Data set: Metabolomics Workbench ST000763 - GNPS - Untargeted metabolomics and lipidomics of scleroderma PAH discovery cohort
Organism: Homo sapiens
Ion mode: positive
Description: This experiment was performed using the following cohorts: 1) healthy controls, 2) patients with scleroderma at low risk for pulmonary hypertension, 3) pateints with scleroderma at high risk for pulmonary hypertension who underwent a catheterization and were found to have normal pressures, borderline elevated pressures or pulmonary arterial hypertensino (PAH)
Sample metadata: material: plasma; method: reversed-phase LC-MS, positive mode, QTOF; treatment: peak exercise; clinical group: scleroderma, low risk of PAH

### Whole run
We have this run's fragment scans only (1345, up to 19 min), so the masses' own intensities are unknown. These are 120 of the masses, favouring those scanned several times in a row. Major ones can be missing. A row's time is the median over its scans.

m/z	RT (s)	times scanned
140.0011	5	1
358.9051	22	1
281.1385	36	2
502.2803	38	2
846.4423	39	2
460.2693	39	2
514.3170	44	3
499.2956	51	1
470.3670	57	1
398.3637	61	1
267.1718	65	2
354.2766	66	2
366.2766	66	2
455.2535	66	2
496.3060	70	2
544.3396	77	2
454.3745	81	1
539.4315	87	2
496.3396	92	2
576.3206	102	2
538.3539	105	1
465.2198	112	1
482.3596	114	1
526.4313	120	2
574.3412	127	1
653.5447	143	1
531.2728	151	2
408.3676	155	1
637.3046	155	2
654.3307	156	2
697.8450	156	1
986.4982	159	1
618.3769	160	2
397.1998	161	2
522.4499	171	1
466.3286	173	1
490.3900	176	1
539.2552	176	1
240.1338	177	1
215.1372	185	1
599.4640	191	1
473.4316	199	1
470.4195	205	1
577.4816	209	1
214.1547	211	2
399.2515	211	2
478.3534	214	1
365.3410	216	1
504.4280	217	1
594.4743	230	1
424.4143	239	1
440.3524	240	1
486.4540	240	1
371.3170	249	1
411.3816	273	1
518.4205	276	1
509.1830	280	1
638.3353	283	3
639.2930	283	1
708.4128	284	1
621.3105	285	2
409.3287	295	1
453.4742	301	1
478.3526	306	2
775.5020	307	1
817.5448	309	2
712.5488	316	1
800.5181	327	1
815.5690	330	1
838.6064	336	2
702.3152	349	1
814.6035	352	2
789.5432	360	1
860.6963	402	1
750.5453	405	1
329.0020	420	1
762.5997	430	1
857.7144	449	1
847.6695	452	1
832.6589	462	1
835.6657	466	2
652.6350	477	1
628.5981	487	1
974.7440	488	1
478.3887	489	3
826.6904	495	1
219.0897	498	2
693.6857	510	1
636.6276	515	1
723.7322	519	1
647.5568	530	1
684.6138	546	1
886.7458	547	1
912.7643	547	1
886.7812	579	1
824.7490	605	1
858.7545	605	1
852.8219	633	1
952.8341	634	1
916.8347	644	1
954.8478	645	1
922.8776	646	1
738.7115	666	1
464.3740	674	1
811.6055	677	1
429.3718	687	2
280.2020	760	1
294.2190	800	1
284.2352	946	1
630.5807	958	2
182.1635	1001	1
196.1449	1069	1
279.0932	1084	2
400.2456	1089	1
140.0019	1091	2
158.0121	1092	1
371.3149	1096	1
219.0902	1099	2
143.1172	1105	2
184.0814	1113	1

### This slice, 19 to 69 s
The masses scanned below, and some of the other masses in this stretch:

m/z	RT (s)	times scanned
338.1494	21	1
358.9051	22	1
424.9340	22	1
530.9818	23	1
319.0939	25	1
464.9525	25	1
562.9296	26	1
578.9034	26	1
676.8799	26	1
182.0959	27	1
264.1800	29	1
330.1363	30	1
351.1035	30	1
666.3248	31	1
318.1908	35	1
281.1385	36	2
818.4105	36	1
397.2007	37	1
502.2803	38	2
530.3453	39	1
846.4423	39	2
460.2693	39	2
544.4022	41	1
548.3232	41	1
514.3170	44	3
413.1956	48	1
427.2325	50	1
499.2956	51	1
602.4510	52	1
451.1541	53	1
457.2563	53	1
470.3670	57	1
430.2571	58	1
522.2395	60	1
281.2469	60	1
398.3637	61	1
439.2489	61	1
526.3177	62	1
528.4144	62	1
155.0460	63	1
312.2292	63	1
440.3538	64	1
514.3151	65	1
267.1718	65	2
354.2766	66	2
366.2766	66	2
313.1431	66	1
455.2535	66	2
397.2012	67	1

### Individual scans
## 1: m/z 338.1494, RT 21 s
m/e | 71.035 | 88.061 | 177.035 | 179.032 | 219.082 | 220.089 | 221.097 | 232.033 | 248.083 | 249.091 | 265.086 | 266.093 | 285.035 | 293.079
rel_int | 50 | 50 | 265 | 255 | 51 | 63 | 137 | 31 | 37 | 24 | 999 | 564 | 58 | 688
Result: [M+H]+ of C19H19N3O3; probably Zolpidem carboxylic acid, Cc1ccc2nc(-c3ccc(C(=O)O)cc3)c(CC(=O)N(C)C)n2c1 or a near isomer. A better scan would help confirm this. Confidence 0.82.
Peak formulas, by exact mass: 219.082 C16H11O+; 221.097 C16H13O+; 265.086 C17H13O3+ (C2H7N3 lost); 266.093 C15H12N3O2+ (C4H8O lost)
Candidates for C19H19N3O3 [M+H]+, with the chance of each: Zolpidem carboxylic acid, Cc1ccc2nc(-c3ccc(C(=O)O)cc3)c(CC(=O)N(C)C)n2c1, p=0.27; Cc1ccc(-c2nc3ccc(C(=O)O)cn3c2CC(=O)N(C)C)cc1, p=0.12; not listed, p=0.61

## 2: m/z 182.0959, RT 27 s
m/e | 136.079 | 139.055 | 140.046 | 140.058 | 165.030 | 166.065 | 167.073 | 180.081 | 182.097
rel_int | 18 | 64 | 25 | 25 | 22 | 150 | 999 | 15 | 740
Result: Likely formula C13H11N ([M+H]+, ion C13H12N+). Confidence 0.98.
Peak formulas, by exact mass: 139.055 C11H7+ (C2H5N lost); 166.065 C12H8N+ (CH4 lost); 182.097 precursor

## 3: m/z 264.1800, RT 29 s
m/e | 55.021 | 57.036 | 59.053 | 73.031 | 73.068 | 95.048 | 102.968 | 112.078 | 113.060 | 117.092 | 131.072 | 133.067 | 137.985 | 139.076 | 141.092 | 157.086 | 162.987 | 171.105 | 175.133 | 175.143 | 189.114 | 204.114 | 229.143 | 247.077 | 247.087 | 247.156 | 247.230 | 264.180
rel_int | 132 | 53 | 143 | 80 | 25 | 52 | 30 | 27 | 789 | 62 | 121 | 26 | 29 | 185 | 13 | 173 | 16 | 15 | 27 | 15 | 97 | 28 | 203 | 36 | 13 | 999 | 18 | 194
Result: Likely formula C12H22O5 ([M+NH4]+, ion C12H26NO5+). Confidence 0.74.
Peak formulas, by exact mass: 95.048 C6H7O+; 113.060 C6H9O2+; 117.092 C6H13O2+; 131.072 C6H11O3+; 139.076 C8H11O2+; 229.143 C12H21O4+ (H2O + NH3 lost); 247.156 C12H23O5+ (NH3 lost); 264.180 precursor

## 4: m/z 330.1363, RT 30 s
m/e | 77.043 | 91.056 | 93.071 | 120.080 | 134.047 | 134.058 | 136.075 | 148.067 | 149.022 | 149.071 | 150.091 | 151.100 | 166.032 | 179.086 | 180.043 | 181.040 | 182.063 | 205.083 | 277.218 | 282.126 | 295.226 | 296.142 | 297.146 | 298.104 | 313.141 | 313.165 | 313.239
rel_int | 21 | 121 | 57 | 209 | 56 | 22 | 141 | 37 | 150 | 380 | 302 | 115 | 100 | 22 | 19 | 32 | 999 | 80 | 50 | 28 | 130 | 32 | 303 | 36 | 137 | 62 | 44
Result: Small ions: 93.071 C7H9+, 91.056 C7H7+.

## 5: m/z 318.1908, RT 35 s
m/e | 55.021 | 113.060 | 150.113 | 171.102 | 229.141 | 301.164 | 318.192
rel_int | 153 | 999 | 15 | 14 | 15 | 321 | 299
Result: Precursor ion composition C15H28NO6+; no structure assigned.
Peak formulas, by exact mass: 113.060 C6H9O2+; 301.164 C15H25O6+ (NH3 lost); 318.192 precursor

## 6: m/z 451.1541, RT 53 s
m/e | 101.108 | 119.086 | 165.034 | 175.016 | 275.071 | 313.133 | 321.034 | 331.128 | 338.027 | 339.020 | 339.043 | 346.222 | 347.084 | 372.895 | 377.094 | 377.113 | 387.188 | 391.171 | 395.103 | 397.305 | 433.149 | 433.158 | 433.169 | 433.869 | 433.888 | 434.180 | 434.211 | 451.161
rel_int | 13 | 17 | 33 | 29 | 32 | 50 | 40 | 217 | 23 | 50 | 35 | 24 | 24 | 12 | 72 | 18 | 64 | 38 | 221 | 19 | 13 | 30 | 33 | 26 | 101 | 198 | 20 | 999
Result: Small ions: 119.086 C9H11+, 101.108 C5H13N2+.

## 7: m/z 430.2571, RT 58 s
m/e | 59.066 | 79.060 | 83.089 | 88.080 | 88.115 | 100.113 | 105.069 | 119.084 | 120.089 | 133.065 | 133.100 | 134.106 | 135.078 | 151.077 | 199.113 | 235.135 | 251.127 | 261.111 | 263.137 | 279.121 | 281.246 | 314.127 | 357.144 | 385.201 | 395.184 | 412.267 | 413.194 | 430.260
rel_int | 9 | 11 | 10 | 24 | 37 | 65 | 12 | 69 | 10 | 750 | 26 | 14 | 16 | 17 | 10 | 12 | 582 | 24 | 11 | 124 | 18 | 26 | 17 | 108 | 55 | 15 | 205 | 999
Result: Mass differences fit C2H7N to 385.201. Small ions: 100.113 C6H14N+.

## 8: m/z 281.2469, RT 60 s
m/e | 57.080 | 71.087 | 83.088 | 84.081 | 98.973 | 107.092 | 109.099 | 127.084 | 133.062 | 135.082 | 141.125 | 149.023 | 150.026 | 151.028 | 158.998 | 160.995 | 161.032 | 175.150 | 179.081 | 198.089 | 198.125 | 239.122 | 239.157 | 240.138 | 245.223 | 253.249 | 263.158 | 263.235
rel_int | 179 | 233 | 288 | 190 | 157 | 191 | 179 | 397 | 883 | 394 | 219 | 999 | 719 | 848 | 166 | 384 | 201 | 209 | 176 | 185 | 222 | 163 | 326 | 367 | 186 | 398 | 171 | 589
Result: Small ions: 71.087 C5H11+.

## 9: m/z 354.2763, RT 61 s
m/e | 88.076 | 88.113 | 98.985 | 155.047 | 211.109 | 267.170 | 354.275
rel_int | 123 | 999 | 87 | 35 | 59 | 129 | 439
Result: Formula candidates: C19H36N3O3+ 0.12. Small ions: 88.113 C5H14N+, 88.076 C4H10NO+.

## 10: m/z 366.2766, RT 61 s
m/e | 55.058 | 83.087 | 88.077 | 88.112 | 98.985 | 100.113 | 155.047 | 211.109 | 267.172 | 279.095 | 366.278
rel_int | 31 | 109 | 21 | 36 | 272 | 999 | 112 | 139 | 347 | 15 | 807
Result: Ion formula probably C18H41NO4P+. Confidence 0.69.
Peak formulas, by exact mass: 98.985 H4O4P+; 100.113 C6H14N+; 155.047 C4H12O4P+; 211.109 C8H20O4P+; 267.172 C12H28O4P+ (C6H13N lost); 366.278 precursor

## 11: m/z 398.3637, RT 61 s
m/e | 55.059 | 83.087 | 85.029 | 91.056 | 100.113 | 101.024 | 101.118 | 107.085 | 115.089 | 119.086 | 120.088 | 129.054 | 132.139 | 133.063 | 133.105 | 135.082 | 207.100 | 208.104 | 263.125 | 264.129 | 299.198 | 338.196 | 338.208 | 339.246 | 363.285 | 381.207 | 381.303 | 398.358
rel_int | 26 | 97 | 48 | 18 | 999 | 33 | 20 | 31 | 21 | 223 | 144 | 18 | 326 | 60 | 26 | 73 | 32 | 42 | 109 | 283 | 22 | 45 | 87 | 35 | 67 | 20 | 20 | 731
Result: Formula candidates: C24H48NO3+ 0.70. Top candidate: [M+H]+ of C24H47NO3. If C24H48NO3+: assigned product ions: 132.139 C7H18NO+, 119.086 C9H11+, 100.113 C6H14N+, 85.029 C4H5O2+.

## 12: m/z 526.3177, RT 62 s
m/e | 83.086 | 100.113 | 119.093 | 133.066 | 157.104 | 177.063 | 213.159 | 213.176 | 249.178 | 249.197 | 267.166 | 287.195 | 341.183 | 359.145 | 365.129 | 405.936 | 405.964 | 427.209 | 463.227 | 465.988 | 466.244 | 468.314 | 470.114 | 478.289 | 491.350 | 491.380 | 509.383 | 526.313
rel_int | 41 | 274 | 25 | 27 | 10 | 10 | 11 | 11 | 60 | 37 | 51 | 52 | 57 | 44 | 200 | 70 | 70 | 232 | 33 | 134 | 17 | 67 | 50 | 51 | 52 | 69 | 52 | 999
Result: Small ions: 100.113 C6H14N+, 83.086 C6H11+.

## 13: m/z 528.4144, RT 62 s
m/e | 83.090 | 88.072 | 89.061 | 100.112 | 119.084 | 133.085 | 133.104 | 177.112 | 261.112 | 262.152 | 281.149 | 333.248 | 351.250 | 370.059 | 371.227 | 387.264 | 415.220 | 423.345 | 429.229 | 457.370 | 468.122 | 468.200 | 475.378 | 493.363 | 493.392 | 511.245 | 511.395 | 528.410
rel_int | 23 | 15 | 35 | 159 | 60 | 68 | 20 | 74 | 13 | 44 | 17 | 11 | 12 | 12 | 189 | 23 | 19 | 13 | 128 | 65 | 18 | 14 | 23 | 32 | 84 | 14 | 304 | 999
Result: Ion formula probably C26H58NO9+. A better scan would help confirm this.

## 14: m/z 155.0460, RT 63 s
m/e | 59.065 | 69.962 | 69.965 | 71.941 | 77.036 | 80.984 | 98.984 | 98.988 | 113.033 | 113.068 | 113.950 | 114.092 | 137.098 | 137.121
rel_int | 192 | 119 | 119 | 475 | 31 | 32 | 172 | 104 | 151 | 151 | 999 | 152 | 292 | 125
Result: Reads as inorganic or metal-containing ion. Confidence 0.80.

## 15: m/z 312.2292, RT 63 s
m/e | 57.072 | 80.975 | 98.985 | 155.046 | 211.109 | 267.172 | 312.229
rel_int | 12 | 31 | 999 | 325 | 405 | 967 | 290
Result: Likely formula C14H31O4P ([M+NH4]+, ion C14H35NO4P+). Confidence 0.71.
Peak formulas, by exact mass: 98.985 H4O4P+; 155.046 C4H12O4P+; 211.109 C8H20O4P+; 267.172 C12H28O4P+ (C2H7N lost); 312.229 precursor
Candidates for C14H31O4P [M+NH4]+, with the chance of each: dibutyl hexyl phosphate, CCCCCCOP(=O)(OCCCC)OCCCC, p=0.11; butyl ethyl octyl phosphate, CCCCCCCCOP(=O)(OCC)OCCCC, p=0.04; not listed, p=0.85

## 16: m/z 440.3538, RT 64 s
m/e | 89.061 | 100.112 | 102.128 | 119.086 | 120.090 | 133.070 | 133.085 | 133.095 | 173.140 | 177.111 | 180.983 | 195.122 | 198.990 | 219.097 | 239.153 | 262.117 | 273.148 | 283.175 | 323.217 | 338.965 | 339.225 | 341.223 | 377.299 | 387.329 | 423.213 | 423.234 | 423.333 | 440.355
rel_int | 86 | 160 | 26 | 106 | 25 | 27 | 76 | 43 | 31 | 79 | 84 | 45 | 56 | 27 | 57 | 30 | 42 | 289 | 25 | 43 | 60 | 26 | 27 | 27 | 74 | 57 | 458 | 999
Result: Small ions: 119.086 C9H11+, 102.128 C6H16N+, 100.112 C6H14N+, 89.061 C4H9O2+. Possible markers: 89.061 (polyethylene glycol unit).

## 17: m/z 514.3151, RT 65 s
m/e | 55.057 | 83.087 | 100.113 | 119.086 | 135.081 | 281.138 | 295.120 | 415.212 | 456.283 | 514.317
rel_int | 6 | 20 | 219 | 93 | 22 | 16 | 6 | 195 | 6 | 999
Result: Formula candidates: C30H44NO6+ 0.44. Small ions: 119.086 C9H11+, 100.113 C6H14N+, 83.087 C6H11+.

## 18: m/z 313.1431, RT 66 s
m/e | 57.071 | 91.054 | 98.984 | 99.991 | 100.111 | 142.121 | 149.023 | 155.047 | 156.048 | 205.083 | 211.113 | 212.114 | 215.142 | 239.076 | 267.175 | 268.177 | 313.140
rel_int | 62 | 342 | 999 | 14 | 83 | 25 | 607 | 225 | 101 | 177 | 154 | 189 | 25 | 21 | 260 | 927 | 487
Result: Ion formula C19H21O4+; adduct and structure open. Possibly formed in the source. Much of the strong signal is not assigned to this ion.

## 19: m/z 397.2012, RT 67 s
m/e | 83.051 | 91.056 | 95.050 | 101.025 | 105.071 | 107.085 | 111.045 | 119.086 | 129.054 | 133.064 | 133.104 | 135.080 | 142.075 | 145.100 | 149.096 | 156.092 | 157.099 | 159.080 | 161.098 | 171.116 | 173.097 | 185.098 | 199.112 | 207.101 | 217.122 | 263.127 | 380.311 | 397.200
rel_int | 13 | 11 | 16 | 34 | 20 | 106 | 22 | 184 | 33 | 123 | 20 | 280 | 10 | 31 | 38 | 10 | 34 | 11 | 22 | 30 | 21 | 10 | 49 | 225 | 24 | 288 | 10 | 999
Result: Ion formula probably C24H29O5+. Confidence 0.58.
Peak formulas, by exact mass: 95.050 C6H7O+; 105.071 C8H9+; 107.085 C8H11+; 111.045 C6H7O2+; 119.086 C9H11+; 129.054 C6H9O3+; 133.064 C9H9O+; 135.080 C9H11O+; 149.096 C10H13O+; 171.116 C13H15+; 173.097 C12H13O+; 199.112 C14H15O+; 207.101 C12H15O3+; 217.122 C14H17O2+; 263.127 C15H19O4+; 397.200 precursor
Candidates for C24H30O6 [M+H-H2O]+, with the chance of each: Dimethyldibenzylidene sorbitol, Cc1ccc(C2OC3COC(c4ccc(C)c(C)c4)OC3C(C(O)CO)O2)cc1C, p=0.10; Cc1cc(C)cc(C2OC3COC(c4cc(C)cc(C)c4)OC3C(C(O)CO)O2)c1, p=0.03; not listed, p=0.87

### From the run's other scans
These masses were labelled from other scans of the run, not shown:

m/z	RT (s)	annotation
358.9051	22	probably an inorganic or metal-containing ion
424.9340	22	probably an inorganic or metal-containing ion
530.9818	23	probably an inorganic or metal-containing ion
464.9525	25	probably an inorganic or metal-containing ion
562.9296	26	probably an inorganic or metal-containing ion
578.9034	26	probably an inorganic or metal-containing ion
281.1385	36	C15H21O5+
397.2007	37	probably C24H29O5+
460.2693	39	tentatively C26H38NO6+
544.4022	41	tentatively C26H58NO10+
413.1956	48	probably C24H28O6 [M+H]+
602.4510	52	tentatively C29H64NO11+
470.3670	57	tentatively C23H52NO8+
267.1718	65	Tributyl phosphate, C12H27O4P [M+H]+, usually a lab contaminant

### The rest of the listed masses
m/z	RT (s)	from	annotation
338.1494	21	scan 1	likely Zolpidem carboxylic acid or an isomer, C19H19N3O3 [M+H]+
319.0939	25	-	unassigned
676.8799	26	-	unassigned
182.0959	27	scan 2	probably C13H11N [M+H]+
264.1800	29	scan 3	probably C12H22O5 [M+NH4]+
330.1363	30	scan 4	unassigned
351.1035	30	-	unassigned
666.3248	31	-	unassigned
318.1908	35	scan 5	C15H28NO6+
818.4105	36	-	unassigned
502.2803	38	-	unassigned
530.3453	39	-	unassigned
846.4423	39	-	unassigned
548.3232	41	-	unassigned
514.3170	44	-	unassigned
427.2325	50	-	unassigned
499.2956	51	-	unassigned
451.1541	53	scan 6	unassigned
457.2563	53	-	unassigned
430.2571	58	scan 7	unassigned
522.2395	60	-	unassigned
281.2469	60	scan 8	unassigned
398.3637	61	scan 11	unassigned
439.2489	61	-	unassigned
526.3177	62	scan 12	unassigned
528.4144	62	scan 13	tentatively C26H58NO9+
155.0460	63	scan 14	probably an inorganic or metal-containing ion
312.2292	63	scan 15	probably C14H31O4P [M+NH4]+
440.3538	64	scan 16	unassigned
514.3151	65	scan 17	unassigned
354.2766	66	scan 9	unassigned
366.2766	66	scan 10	tentatively C18H41NO4P+
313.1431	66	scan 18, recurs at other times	probably C19H21O4+ (the spectrum may be mixed) (perhaps background, or a peak's tail)
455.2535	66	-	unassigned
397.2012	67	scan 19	tentatively C24H29O5+